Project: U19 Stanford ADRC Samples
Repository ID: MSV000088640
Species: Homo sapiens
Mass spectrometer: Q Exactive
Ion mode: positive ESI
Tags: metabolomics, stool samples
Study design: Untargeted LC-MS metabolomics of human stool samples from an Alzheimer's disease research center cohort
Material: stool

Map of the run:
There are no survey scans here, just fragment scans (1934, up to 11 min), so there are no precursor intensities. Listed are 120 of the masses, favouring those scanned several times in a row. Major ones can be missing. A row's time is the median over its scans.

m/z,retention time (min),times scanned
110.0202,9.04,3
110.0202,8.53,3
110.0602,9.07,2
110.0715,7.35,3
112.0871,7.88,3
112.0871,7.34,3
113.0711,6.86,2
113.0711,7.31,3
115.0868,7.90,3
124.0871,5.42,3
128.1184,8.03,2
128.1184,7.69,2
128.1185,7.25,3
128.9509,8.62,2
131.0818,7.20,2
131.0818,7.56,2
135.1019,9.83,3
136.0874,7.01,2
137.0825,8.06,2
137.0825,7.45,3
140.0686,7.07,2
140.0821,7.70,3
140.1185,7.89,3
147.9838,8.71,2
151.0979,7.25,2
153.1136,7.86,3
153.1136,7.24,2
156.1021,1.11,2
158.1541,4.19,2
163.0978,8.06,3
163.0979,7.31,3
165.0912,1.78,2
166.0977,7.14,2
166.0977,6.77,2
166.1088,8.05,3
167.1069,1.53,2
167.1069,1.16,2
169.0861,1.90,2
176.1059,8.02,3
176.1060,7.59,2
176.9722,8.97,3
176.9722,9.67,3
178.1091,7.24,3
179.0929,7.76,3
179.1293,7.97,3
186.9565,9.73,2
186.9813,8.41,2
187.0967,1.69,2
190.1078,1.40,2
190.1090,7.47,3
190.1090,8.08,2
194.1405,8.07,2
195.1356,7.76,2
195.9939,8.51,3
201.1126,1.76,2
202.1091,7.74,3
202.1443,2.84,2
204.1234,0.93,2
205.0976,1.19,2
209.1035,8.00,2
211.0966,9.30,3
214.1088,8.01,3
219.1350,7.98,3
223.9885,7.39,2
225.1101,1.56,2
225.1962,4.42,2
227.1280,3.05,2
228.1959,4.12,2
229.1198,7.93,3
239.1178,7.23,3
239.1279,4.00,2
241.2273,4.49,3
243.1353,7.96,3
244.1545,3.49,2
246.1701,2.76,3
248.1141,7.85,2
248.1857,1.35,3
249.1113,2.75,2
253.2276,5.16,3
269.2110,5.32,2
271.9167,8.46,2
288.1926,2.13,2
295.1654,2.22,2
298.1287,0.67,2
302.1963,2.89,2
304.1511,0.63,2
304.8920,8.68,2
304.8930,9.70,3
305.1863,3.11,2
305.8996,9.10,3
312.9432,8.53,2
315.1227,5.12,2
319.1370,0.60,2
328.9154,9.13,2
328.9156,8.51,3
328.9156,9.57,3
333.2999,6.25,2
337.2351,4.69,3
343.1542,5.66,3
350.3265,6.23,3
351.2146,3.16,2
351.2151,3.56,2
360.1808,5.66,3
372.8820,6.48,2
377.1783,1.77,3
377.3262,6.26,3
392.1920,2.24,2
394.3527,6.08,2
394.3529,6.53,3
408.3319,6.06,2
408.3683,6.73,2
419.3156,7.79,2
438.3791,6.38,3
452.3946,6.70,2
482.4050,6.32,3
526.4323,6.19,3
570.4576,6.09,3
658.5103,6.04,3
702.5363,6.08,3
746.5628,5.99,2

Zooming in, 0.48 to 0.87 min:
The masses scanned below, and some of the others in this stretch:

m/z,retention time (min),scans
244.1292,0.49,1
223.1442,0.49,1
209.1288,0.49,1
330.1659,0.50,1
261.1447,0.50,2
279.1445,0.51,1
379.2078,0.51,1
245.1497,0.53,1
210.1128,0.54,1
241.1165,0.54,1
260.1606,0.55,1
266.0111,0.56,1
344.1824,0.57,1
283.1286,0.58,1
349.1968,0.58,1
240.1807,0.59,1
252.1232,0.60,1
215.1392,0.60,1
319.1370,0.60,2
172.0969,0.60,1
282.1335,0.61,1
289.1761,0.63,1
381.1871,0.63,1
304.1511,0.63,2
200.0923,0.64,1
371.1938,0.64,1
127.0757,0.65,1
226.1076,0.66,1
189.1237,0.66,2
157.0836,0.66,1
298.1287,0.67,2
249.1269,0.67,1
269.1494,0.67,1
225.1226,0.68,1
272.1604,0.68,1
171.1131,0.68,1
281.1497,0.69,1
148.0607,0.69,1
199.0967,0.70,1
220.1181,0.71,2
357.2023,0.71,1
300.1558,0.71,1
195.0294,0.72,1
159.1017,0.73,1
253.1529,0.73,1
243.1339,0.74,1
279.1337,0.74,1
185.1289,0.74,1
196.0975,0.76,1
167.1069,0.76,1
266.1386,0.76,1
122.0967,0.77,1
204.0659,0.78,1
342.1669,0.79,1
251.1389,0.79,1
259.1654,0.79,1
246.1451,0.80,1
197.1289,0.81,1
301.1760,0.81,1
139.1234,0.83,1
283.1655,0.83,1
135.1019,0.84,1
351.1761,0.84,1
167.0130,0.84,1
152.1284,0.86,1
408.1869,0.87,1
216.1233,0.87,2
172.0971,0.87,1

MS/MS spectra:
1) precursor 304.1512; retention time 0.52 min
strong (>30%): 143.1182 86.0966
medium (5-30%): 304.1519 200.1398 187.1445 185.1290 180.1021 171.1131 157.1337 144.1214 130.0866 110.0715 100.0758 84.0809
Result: C12H22N3O6+; most likely C12H21N3O6 as [M+H]+. No structure assigned. Confidence 0.96.
Peaks:
84.0809: C5H10N+
86.0966: C5H12N+
100.0758: C5H10NO+
110.0715: C5H8N3+ (loss of C7H14O6)
130.0866: C6H12NO2+ (loss of C6H10N2O4)
143.1182: C7H15N2O+ (loss of C5H7NO5)
157.1337: C8H17N2O+ (loss of C4H5NO5)
171.1131: C8H15N2O2+ (loss of C4H7NO4)
180.1021: C10H14NO2+ (loss of C2H8N2O4)
185.1290: C9H17N2O2+ (loss of C3H5NO4)
187.1445: C9H19N2O2+ (loss of C3H3NO4)
200.1398: C9H18N3O2+ (loss of C3H4O4)
304.1519: C12H22N3O6+ precursor
Chance of each structure for C12H21N3O6 [M+H]+:
Gly-Ile-Asp, CCC(C)C(NC(=O)CN)C(=O)NC(CC(=O)O)C(=O)O: 0.10
Gly-Leu-Asp, CC(C)CC(NC(=O)CN)C(=O)NC(CC(=O)O)C(=O)O: 0.06
something else: 0.84

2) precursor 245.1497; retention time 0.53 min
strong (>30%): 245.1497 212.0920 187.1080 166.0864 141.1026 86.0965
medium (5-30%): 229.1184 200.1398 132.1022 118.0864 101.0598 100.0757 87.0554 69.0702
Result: Composition C11H21N2O4+; not identified further. Confidence 0.99. Class: Carboxylic acids and derivatives.
Peaks:
69.0702: C5H9+ (loss of C6H12N2O4)
86.0965: C5H12N+ (loss of C6H9NO4)
87.0554: C3H7N2O+ (loss of C8H14O3)
100.0757: C5H10NO+ (loss of C6H11NO3)
101.0598: C5H9O2+ (loss of C6H12N2O2)
118.0864: C5H12NO2+ (loss of C6H9NO2)
132.1022: C6H14NO2+ (loss of C5H7NO2)
141.1026: C7H13N2O+ (loss of C4H8O3)
166.0864: C9H12NO2+
187.1080: C8H15N2O3+ (loss of C3H6O)
229.1184: C10H17N2O4+ (loss of CH4)
245.1497: C11H21N2O4+ precursor

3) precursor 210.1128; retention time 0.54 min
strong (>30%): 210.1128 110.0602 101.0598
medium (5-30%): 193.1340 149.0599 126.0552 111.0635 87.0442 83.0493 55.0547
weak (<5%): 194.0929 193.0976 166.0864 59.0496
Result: Composition C11H16NO3+; not identified further. Confidence 0.99.
Peaks:
55.0547: C4H7+ (loss of C7H9NO3)
59.0496: C3H7O+ (loss of C8H9NO2)
83.0493: C5H7O+ (loss of C6H9NO2)
87.0442: C4H7O2+ (loss of C7H9NO)
101.0598: C5H9O2+ (loss of C6H7NO)
110.0602: C6H8NO+ (loss of C5H8O2)
126.0552: C6H8NO2+ (loss of C5H8O)
149.0599: C9H9O2+ (loss of C2H7NO)
166.0864: C9H12NO2+ (loss of C2H4O)
210.1128: C11H16NO3+ precursor
Chance of each structure for C11H15NO3 [M+H]+:
5-(4-methyl-2-oxo-1-pyridinyl)pentanoic acid, Cc1ccn(CCCCC(=O)O)c(=O)c1: 0.06
5-(3-methyl-2-oxo-1-pyridinyl)pentanoic acid, Cc1cccn(CCCCC(=O)O)c1=O: 0.04
something else: 0.90

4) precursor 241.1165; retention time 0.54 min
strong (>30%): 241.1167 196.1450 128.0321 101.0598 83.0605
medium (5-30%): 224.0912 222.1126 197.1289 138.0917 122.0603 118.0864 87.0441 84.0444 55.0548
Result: C9H18N2NaO4+; most likely C9H18N2O4 as [M+Na]+. No structure assigned. This scan alone may not settle the call. Confidence 0.72.
Peaks:
55.0548: C4H7+ (loss of C5H11N2NaO4)
83.0605: C4H7N2+ (loss of C5H11NaO4)
84.0444: C4H6NO+ (loss of C5H12NNaO3)
87.0441: C4H7O2+ (loss of C5H11N2NaO2)
101.0598: C5H9O2+ (loss of C4H9N2NaO2)
118.0864: C5H12NO2+ (loss of C4H6NNaO2)
122.0603: C7H8NO+
128.0321: C3H7NNaO3+ (loss of C6H11NO)
138.0917: C8H12NO+
241.1167: C9H18N2NaO4+ precursor

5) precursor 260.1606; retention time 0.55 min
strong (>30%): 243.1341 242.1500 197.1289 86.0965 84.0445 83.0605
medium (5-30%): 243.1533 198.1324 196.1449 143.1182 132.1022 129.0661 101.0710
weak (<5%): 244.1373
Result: C11H22N3O4+; most likely C11H21N3O4 as [M+H]+. No structure assigned. Confidence 1.00.
Peaks:
83.0605: C4H7N2+ (loss of C7H15NO4)
84.0445: C4H6NO+ (loss of C7H16N2O3)
86.0965: C5H12N+ (loss of C6H10N2O4)
101.0710: C4H9N2O+ (loss of C7H13NO3)
129.0661: C5H9N2O2+ (loss of C6H13NO2)
132.1022: C6H14NO2+ (loss of C5H8N2O2)
143.1182: C7H15N2O+ (loss of C4H7NO3)
196.1449: C10H18N3O+ (loss of CH2O2 + H2O)
197.1289: C10H17N2O2+ (loss of CH5NO2)
242.1500: C11H20N3O3+ (loss of H2O)
243.1341: C11H19N2O4+ (loss of NH3)
Chance of each structure for C11H21N3O4 [M+H]+:
Gln-Ile, CCC(C)C(NC(=O)C(N)CCC(N)=O)C(=O)O: 0.10
Gln-Leu, CC(C)CC(NC(=O)C(N)CCC(N)=O)C(=O)O: 0.06
something else: 0.84

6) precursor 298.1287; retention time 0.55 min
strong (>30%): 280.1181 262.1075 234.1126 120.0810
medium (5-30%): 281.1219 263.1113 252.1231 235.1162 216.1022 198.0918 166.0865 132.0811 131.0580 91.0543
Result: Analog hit: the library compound | O=CC(NC(Cc1ccccc1)C(=O)O)C(O)C(O)C(O)CO | [M+H]+ | delta -30.0106 | -CH2O. Ion C14H20NO6+, neutral C14H19NO6. Treat the relationship as a lead only.
Peaks:
91.0543: C7H7+
120.0810: C8H10N+ (loss of C6H10O6)
132.0811: C9H10N+ (loss of C5H10O6)
166.0865: C9H12NO2+ (loss of C5H8O4)
198.0918: C13H12NO+
216.1022: C13H14NO2+
234.1126: C13H16NO3+ (loss of CH2O2 + H2O)
252.1231: C13H18NO4+ (loss of CH2O2)
262.1075: C14H16NO4+ (loss of 2 H2O)
280.1181: C14H18NO5+ (loss of H2O)

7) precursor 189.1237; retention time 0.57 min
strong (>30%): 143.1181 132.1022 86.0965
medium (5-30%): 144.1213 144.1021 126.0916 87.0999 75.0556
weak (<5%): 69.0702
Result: Composition C8H17N2O3+; not identified further. Confidence 1.00. Class: Carboxylic acids and derivatives.
Peaks:
69.0702: C5H9+ (loss of C3H8N2O3)
75.0556: C2H7N2O+ (loss of C6H10O2)
86.0965: C5H12N+ (loss of C3H5NO3)
126.0916: C7H12NO+ (loss of CH5NO2)
132.1022: C6H14NO2+ (loss of C2H3NO)
143.1181: C7H15N2O+ (loss of CH2O2)
144.1021: C7H14NO2+ (loss of CH3NO)

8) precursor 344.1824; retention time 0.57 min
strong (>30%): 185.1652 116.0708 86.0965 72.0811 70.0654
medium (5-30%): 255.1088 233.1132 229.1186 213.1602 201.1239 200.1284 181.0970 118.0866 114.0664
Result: C15H26N3O6+; most likely C15H25N3O6 as [M+H]+. No structure assigned. Confidence 0.96.
Peaks:
70.0654: C4H8N+
72.0811: C4H10N+
86.0965: C5H12N+
114.0664: C4H8N3O+
116.0708: C5H10NO2+
118.0866: C5H12NO2+
181.0970: C9H13N2O2+ (loss of C6H13NO4)
185.1652: C10H21N2O+ (loss of C5H5NO5)
200.1284: C10H18NO3+ (loss of C5H8N2O3)
201.1239: C9H17N2O3+ (loss of C6H9NO3)
213.1602: C11H21N2O2+ (loss of C4H5NO4)
229.1186: C10H17N2O4+ (loss of C5H9NO2)
233.1132: C9H17N2O5+ (loss of C6H9NO)

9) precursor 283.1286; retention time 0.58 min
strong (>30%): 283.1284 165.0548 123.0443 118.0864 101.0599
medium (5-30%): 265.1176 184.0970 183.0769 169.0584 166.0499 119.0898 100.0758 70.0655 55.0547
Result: C13H19N2O5+; most likely C13H18N2O5 as [M+H]+. No structure assigned. Confidence 0.72.
Peaks:
55.0547: C4H7+
70.0655: C4H8N+
100.0758: C5H10NO+ (loss of C8H9NO4)
101.0599: C5H9O2+ (loss of C8H10N2O3)
118.0864: C5H12NO2+ (loss of C8H7NO3)
123.0443: C7H7O2+ (loss of C6H12N2O3)
165.0548: C9H9O3+ (loss of C4H10N2O2)
166.0499: C8H8NO3+ (loss of C5H11NO2)
183.0769: C8H11N2O3+ (loss of C5H8O2)
184.0970: C9H14NO3+ (loss of C4H5NO2)
283.1284: C13H19N2O5+ precursor

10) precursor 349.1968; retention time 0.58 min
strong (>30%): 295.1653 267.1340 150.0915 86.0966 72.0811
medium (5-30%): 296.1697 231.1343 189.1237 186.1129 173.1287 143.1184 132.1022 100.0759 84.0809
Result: C15H29N2O7+; most likely C15H28N2O7 as [M+H]+. No structure assigned. Confidence 0.89.
Peaks:
72.0811: C4H10N+
84.0809: C5H10N+
86.0966: C5H12N+
100.0759: C5H10NO+
132.1022: C6H14NO2+
143.1184: C7H15N2O+
150.0915: C9H12NO+
173.1287: C8H17N2O2+ (loss of C7H12O5)
186.1129: C9H16NO3+ (loss of C6H13NO4)
189.1237: C8H17N2O3+ (loss of C7H12O4)
231.1343: C10H19N2O4+ (loss of C5H10O3)
267.1340: C13H19N2O4+
295.1653: C15H23N2O4+ (loss of 3 H2O)

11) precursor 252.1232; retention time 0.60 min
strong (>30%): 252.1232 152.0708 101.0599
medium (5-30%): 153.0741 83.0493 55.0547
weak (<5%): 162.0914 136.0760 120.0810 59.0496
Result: Composition C13H18NO4+; not identified further. Confidence 1.00.
Peaks:
55.0547: C4H7+ (loss of C9H11NO4)
59.0496: C3H7O+ (loss of C10H11NO3)
83.0493: C5H7O+ (loss of C8H11NO3)
101.0599: C5H9O2+ (loss of C8H9NO2)
120.0810: C8H10N+ (loss of C5H8O4)
136.0760: C8H10NO+ (loss of C5H8O3)
152.0708: C8H10NO2+ (loss of C5H8O2)
162.0914: C10H12NO+ (loss of C3H6O3)
252.1232: C13H18NO4+ precursor

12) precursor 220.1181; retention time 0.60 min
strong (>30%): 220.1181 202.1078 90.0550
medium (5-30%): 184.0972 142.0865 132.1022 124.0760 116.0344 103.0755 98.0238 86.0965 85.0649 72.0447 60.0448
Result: Neutral formula C9H17NO5 ([M+H]+); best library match pantothenic acid, SMILES CC(C)(CO)C(O)C(=O)NCCC(=O)O. Isomers are not excluded.
Peaks:
72.0447: C3H6NO+ (loss of C6H12O4)
85.0649: C5H9O+ (loss of C4H9NO4)
86.0965: C5H12N+ (loss of C4H6O5)
90.0550: C3H8NO2+ (loss of C6H10O3)
98.0238: C4H4NO2+
103.0755: C5H11O2+ (loss of C4H7NO3)
116.0344: C4H6NO3+ (loss of C5H12O2)
124.0760: C7H10NO+
142.0865: C7H12NO2+ (loss of C2H6O3)
184.0972: C9H14NO3+ (loss of 2 H2O)
202.1078: C9H16NO4+ (loss of H2O)
220.1181: C9H18NO5+ precursor

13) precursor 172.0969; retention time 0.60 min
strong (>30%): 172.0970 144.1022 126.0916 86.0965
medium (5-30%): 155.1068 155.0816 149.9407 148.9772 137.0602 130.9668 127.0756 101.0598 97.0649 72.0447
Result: Composition C8H14NO3+; not identified further. Confidence 0.99.
Peaks:
72.0447: C3H6NO+ (loss of C5H8O2)
86.0965: C5H12N+ (loss of C3H2O3)
97.0649: C6H9O+ (loss of C2H5NO2)
101.0598: C5H9O2+ (loss of C3H5NO)
126.0916: C7H12NO+ (loss of CH2O2)
127.0756: C7H11O2+ (loss of CH3NO)
137.0602: C8H9O2+ (loss of H2O + NH3)
144.1022: C7H14NO2+ (loss of CO)
172.0970: C8H14NO3+ precursor

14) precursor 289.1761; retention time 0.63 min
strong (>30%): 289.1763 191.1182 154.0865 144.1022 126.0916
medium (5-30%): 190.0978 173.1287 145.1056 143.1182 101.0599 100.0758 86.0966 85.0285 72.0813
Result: C13H25N2O5+; most likely C13H24N2O5 as [M+H]+. No structure assigned. Confidence 0.93. Class: Carboxylic acids and derivatives.
Peaks:
72.0813: C4H10N+
85.0285: C4H5O2+
86.0966: C5H12N+
100.0758: C5H10NO+ (loss of C8H15NO4)
101.0599: C5H9O2+ (loss of C8H16N2O3)
126.0916: C7H12NO+ (loss of C6H13NO4)
143.1182: C7H15N2O+ (loss of C6H10O4)
144.1022: C7H14NO2+ (loss of C6H11NO3)
154.0865: C8H12NO2+ (loss of C5H13NO3)
173.1287: C8H17N2O2+ (loss of C5H8O3)
191.1182: C11H15N2O+
289.1763: C13H25N2O5+ precursor

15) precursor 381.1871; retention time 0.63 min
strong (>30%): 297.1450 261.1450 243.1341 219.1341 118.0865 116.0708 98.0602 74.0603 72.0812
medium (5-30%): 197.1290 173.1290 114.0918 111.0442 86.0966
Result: C15H29N2O9+; most likely C15H28N2O9 as [M+H]+. No structure assigned. Confidence 0.82.
Peaks:
72.0812: C4H10N+
74.0603: C3H8NO+
86.0966: C5H12N+
98.0602: C5H8NO+
111.0442: C6H7O2+
114.0918: C6H12NO+
116.0708: C5H10NO2+
118.0865: C5H12NO2+
173.1290: C8H17N2O2+
197.1290: C10H17N2O2+ (loss of C5H12O7)
219.1341: C9H19N2O4+ (loss of C6H10O5)
243.1341: C11H19N2O4+ (loss of C4H10O5)
261.1450: C11H21N2O5+ (loss of C4H8O4)
297.1450: C14H21N2O5+

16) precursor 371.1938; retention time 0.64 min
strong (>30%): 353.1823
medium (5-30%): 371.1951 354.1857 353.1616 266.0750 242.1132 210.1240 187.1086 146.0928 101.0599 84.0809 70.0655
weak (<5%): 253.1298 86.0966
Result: By mass alone: 146.0928 C5H12N3O2+, 101.0599 C5H9O2+, 84.0809 C5H10N+, 70.0655 C4H8N+. Candidate ion formulas, none certain: C16H27N4O6+, score 0.29.

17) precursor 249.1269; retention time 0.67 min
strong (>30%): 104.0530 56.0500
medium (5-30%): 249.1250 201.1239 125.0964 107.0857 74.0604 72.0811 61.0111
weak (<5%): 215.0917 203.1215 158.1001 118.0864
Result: [M+H]+ of C10H20N2O3S. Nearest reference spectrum met-val, O=C(NC(C(=O)O)C(C)C)C(N)CCSC; the fit is partial, so an isomer is as likely.
Peaks:
56.0500: C3H6N+ (loss of C7H15NO3S)
61.0111: C2H5S+ (loss of C8H16N2O3)
72.0811: C4H10N+ (loss of C6H11NO3S)
74.0604: C3H8NO+ (loss of C7H13NO2S)
104.0530: C4H10NS+ (loss of C6H11NO3)
118.0864: C5H12NO2+ (loss of C5H9NOS)
158.1001: C8H16NS+ (loss of C2H5NO3)
201.1239: C9H17N2O3+ (loss of CH4S)
203.1215: C9H19N2OS+ (loss of CH2O2)
249.1250: C10H21N2O3S+ precursor

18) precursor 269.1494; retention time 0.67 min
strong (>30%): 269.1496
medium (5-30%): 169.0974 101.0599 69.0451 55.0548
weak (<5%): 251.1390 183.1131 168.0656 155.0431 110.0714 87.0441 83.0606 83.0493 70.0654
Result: Ion formula probably C13H21N2O4+. Confidence 0.60.
Peaks:
55.0548: C4H7+
69.0451: C3H5N2+
70.0654: C4H8N+ (loss of C9H13NO4)
83.0493: C5H7O+ (loss of C8H14N2O3)
83.0606: C4H7N2+ (loss of C9H14O4)
87.0441: C4H7O2+ (loss of C9H14N2O2)
101.0599: C5H9O2+ (loss of C8H12N2O2)
168.0656: C8H10NO3+ (loss of C5H11NO)
169.0974: C8H13N2O2+ (loss of C5H8O2)
183.1131: C9H15N2O2+ (loss of C4H6O2)
251.1390: C13H19N2O3+ (loss of H2O)
269.1496: C13H21N2O4+ precursor

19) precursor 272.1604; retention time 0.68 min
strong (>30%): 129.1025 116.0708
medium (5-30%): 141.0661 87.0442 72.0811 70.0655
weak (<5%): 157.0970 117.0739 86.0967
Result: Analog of Valylproline (CC(C)C(N)C(=O)N1CCCC1C(=O)O); mass difference +57.0215, +C2H3NO. Ion C12H22N3O4+, neutral C12H21N3O4. The link is tentative.
Peaks:
70.0655: C4H8N+
72.0811: C4H10N+
86.0967: C5H12N+ (loss of C7H10N2O4)
116.0708: C5H10NO2+ (loss of C7H12N2O2)
129.1025: C6H13N2O+ (loss of C6H9NO3)
141.0661: C6H9N2O2+ (loss of C6H13NO2)

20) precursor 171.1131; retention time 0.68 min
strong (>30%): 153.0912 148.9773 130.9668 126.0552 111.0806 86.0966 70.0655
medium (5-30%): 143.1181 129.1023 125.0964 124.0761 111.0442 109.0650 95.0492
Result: Ion formula probably C8H15N2O2+. Confidence 0.85.
Peaks:
70.0655: C4H8N+ (loss of C4H7NO2)
86.0966: C5H12N+ (loss of C3H3NO2)
95.0492: C6H7O+ (loss of C2H8N2O)
109.0650: C7H9O+ (loss of CH6N2O)
111.0442: C6H7O2+ (loss of C2H8N2)
111.0806: C7H11O+ (loss of CH4N2O)
124.0761: C7H10NO+ (loss of CH5NO)
126.0552: C6H8NO2+ (loss of C2H7N)
129.1023: C6H13N2O+ (loss of C2H2O)
143.1181: C7H15N2O+ (loss of CO)

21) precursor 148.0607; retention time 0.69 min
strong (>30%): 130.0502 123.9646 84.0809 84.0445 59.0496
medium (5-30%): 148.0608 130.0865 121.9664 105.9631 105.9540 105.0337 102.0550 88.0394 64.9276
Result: glutamic acid, NC(CCC(=O)O)C(=O)O; C5H9NO4, [M+H]+. No standard was run. This scan alone may not settle the call. Confidence 0.92.
Peaks:
59.0496: C3H7O+ (loss of C2H3NO3)
84.0445: C4H6NO+ (loss of CH2O2 + H2O)
88.0394: C3H6NO2+ (loss of C2H4O2)
102.0550: C4H8NO2+ (loss of CH2O2)
130.0502: C5H8NO3+ (loss of H2O)
148.0608: C5H10NO4+ precursor
Chance of each structure for C5H9NO4 [M+H]+:
glutamic acid, NC(CCC(=O)O)C(=O)O: 0.92
something else: 0.08

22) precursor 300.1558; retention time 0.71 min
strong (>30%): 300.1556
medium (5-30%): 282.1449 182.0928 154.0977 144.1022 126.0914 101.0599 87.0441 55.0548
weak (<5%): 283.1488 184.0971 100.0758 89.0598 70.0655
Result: Ion formula probably C13H22N3O5+. Confidence 0.75.
Peaks:
55.0548: C4H7+
70.0655: C4H8N+
87.0441: C4H7O2+
89.0598: C4H9O2+
100.0758: C5H10NO+
101.0599: C5H9O2+ (loss of C8H13N3O3)
126.0914: C7H12NO+ (loss of C6H10N2O4)
144.1022: C7H14NO2+ (loss of C6H8N2O3)
154.0977: C7H12N3O+ (loss of C6H10O4)
182.0928: C8H12N3O2+ (loss of C5H10O3)
282.1449: C13H20N3O4+ (loss of H2O)
300.1556: C13H22N3O5+ precursor

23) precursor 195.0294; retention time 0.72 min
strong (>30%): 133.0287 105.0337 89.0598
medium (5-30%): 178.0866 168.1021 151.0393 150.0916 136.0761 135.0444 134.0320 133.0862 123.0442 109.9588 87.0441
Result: Losses from the precursor: CO2 to 151.0393. By mass alone: 123.0442 C7H7O2+.

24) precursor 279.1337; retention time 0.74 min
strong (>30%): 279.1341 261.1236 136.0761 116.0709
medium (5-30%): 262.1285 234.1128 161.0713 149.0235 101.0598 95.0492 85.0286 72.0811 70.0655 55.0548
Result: C14H19N2O4+; most likely C14H18N2O4 as [M+H]+. No structure assigned. Confidence 0.97.
Peaks:
55.0548: C4H7+
70.0655: C4H8N+
72.0811: C4H10N+
85.0286: C4H5O2+ (loss of C10H14N2O2)
95.0492: C6H7O+ (loss of C8H12N2O3)
101.0598: C5H9O2+ (loss of C9H10N2O2)
116.0709: C5H10NO2+ (loss of C9H9NO2)
136.0761: C8H10NO+ (loss of C6H9NO3)
149.0235: C8H5O3+ (loss of C6H14N2O)
161.0713: C9H9N2O+ (loss of C5H10O3)
234.1128: C13H16NO3+ (loss of CH3NO)
261.1236: C14H17N2O3+ (loss of H2O)
279.1341: C14H19N2O4+ precursor

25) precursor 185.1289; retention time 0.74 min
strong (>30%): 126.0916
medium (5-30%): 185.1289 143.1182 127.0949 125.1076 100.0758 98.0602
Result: Composition C9H17N2O2+; not identified further. Confidence 1.00.
Peaks:
98.0602: C5H8NO+ (loss of C4H9NO)
100.0758: C5H10NO+ (loss of C4H7NO)
125.1076: C7H13N2+ (loss of C2H4O2)
126.0916: C7H12NO+ (loss of C2H5NO)
143.1182: C7H15N2O+ (loss of C2H2O)
185.1289: C9H17N2O2+ precursor

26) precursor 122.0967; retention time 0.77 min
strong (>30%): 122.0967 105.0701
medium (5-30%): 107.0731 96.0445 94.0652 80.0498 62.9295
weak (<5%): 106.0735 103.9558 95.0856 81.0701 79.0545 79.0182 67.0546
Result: Composition C8H12N+; not identified further. Confidence 1.00.
Peaks:
67.0546: C5H7+ (loss of C3H5N)
79.0545: C6H7+ (loss of C2H5N)
80.0498: C5H6N+ (loss of C3H6)
81.0701: C6H9+ (loss of C2H3N)
94.0652: C6H8N+ (loss of C2H4)
95.0856: C7H11+ (loss of HCN)
105.0701: C8H9+ (loss of NH3)
107.0731: C7H9N+•
122.0967: C8H12N+ precursor

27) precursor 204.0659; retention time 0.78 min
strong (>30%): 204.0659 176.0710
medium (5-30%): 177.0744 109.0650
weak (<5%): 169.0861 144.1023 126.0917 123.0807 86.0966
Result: Ion formula probably C11H10NO3+. Another ion of the same compound would help confirm this. Confidence 0.66.
Peaks:
176.0710: C10H10NO2+ (loss of CO)
204.0659: C11H10NO3+ precursor

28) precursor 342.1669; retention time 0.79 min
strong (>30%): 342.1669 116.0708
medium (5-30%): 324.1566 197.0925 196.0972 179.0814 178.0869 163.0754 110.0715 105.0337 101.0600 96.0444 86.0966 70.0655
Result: Ion formula probably C15H24N3O6+. This scan alone may not settle the call. Confidence 0.82.
Peaks:
70.0655: C4H8N+
86.0966: C5H12N+
96.0444: C5H6NO+
101.0600: C5H9O2+
105.0337: C7H5O+
110.0715: C5H8N3+
116.0708: C5H10NO2+
163.0754: C10H11O2+ (loss of C5H13N3O4)
178.0869: C10H12NO2+ (loss of C5H12N2O4)
179.0814: C9H11N2O2+ (loss of C6H13NO4)
196.0972: C10H14NO3+ (loss of C5H10N2O3)
197.0925: C9H13N2O3+ (loss of C6H11NO3)
324.1566: C15H22N3O5+ (loss of H2O)
342.1669: C15H24N3O6+ precursor

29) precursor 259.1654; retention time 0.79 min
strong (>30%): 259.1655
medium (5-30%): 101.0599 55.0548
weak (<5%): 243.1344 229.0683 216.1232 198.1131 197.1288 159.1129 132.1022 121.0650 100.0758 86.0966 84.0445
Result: Composition C12H23N2O4+; not identified further. Confidence 0.99.
Peaks:
55.0548: C4H7+
84.0445: C4H6NO+ (loss of C8H17NO3)
86.0966: C5H12N+ (loss of C7H11NO4)
100.0758: C5H10NO+ (loss of C7H13NO3)
101.0599: C5H9O2+ (loss of C7H14N2O2)
121.0650: C8H9O+
132.1022: C6H14NO2+ (loss of C6H9NO2)
159.1129: C7H15N2O2+ (loss of C5H8O2)
197.1288: C10H17N2O2+ (loss of C2H6O2)
198.1131: C10H16NO3+ (loss of C2H7NO)
216.1232: C10H18NO4+ (loss of C2H5N)
243.1344: C11H19N2O4+ (loss of CH4)
259.1655: C12H23N2O4+ precursor

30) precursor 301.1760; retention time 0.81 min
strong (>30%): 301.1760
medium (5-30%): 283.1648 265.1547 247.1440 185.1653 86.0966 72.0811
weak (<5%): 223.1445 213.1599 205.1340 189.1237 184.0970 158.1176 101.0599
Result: Composition C14H25N2O5+; not identified further. Confidence 0.98.
Peaks:
72.0811: C4H10N+
86.0966: C5H12N+
101.0599: C5H9O2+
158.1176: C8H16NO2+ (loss of C6H9NO3)
184.0970: C9H14NO3+ (loss of C5H11NO2)
185.1653: C10H21N2O+ (loss of C4H4O4)
189.1237: C8H17N2O3+ (loss of C6H8O2)
205.1340: C12H17N2O+
213.1599: C11H21N2O2+ (loss of C3H4O3)
223.1445: C12H19N2O2+ (loss of C2H6O3)
247.1440: C14H19N2O2+ (loss of 3 H2O)
265.1547: C14H21N2O3+ (loss of 2 H2O)
283.1648: C14H23N2O4+ (loss of H2O)
301.1760: C14H25N2O5+ precursor
Chance of each structure for C14H24N2O5 [M+H]+:
CC12CN3CC(C)(CN(C1)C3C(O)C(O)C(O)CO)C2=O: 0.18
something else: 0.82

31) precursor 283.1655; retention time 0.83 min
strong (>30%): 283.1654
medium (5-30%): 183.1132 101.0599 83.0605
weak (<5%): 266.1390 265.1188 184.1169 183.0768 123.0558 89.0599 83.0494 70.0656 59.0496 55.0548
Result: Ion formula probably C14H23N2O4+. Confidence 0.62.
Peaks:
55.0548: C4H7+
59.0496: C3H7O+
70.0656: C4H8N+
83.0494: C5H7O+
83.0605: C4H7N2+
101.0599: C5H9O2+ (loss of C9H14N2O2)
123.0558: C6H7N2O+ (loss of C8H16O3)
183.0768: C8H11N2O3+ (loss of C6H12O)
183.1132: C9H15N2O2+ (loss of C5H8O2)
266.1390: C14H20NO4+ (loss of NH3)
283.1654: C14H23N2O4+ precursor

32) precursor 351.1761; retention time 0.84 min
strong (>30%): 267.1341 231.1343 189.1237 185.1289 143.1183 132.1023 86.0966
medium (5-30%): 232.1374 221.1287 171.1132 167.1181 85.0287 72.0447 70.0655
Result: C14H27N2O8+; most likely C14H26N2O8 as [M+H]+. No structure assigned. Confidence 0.96.
Peaks:
70.0655: C4H8N+
72.0447: C3H6NO+
85.0287: C4H5O2+
86.0966: C5H12N+
132.1023: C6H14NO2+
143.1183: C7H15N2O+
167.1181: C9H15N2O+ (loss of C5H12O7)
171.1132: C8H15N2O2+ (loss of C6H12O6)
185.1289: C9H17N2O2+ (loss of C5H10O6)
189.1237: C8H17N2O3+ (loss of C6H10O5)
221.1287: C12H17N2O2+
231.1343: C10H19N2O4+ (loss of C4H8O4)
267.1341: C13H19N2O4+

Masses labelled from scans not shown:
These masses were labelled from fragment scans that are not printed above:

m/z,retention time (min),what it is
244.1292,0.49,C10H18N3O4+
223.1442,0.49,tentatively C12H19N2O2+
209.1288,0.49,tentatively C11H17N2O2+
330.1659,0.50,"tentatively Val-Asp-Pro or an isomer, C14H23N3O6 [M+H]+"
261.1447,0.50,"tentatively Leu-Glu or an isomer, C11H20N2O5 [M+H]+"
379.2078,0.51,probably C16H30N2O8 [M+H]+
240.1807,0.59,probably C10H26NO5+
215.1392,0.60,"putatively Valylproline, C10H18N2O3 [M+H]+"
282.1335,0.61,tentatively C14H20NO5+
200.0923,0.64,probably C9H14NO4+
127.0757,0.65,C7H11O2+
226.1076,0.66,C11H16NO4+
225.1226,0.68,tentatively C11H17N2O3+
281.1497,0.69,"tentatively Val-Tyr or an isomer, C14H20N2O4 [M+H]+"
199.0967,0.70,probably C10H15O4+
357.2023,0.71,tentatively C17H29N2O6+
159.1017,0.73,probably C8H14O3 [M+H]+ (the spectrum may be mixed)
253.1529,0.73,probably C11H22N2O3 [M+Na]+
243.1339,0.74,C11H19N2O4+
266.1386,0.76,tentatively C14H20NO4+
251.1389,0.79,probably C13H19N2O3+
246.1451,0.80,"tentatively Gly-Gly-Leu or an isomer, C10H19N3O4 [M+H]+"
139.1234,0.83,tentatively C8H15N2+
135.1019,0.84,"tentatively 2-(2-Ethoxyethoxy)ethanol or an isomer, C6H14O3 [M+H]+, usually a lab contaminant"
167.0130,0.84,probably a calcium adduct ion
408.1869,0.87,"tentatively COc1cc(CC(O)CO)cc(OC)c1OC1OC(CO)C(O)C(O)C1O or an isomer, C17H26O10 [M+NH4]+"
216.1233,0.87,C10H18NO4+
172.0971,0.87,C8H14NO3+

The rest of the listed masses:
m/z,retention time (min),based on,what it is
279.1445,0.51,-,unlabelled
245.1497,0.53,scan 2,C11H21N2O4+
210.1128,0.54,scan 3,C11H16NO3+
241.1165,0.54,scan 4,probably C9H18N2O4 [M+Na]+
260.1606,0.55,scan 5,probably C11H21N3O4 [M+H]+
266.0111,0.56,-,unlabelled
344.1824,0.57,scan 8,probably C15H25N3O6 [M+H]+
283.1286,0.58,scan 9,probably C13H18N2O5 [M+H]+
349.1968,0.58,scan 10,probably C15H28N2O7 [M+H]+
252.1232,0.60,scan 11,C13H18NO4+
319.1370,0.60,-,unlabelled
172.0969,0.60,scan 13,C8H14NO3+
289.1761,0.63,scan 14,probably C13H24N2O5 [M+H]+
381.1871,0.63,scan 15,probably C15H28N2O9 [M+H]+
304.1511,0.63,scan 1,probably C12H21N3O6 [M+H]+
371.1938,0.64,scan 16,unlabelled
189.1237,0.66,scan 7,C8H17N2O3+
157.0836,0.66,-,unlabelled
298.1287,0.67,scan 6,probably C14H19NO6 [M+H]+
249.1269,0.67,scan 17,"tentatively met-val or an isomer, C10H20N2O3S [M+H]+"
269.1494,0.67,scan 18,tentatively C13H21N2O4+
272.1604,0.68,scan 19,C12H22N3O4+
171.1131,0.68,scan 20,tentatively C8H15N2O2+
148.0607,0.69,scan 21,"likely glutamic acid, C5H9NO4 [M+H]+"
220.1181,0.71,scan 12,"putatively pantothenic acid, C9H17NO5 [M+H]+"
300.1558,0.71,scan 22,tentatively C13H22N3O5+
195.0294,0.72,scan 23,unlabelled
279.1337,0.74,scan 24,probably C14H18N2O4 [M+H]+
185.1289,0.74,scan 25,C9H17N2O2+
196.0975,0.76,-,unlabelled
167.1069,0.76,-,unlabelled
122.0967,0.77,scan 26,C8H12N+
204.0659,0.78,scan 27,tentatively C11H10NO3+
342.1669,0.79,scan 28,tentatively C15H24N3O6+
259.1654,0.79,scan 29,C12H23N2O4+
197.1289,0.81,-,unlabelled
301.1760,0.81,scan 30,C14H25N2O5+
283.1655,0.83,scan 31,tentatively C14H23N2O4+
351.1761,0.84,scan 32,probably C14H26N2O8 [M+H]+
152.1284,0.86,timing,"probably [M+NH4]+ of the molecule that gives 135.1019 (tentatively 2-(2-Ethoxyethoxy)ethanol or an isomer), usually a lab contaminant"

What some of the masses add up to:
- At 0.84 min, 2 masses probably come from one molecule, tentatively 2-(2-Ethoxyethoxy)ethanol or an isomer (C6H14O3), usually a lab contaminant: 135.1019 [M+H]+ and 152.1284 [M+NH4]+.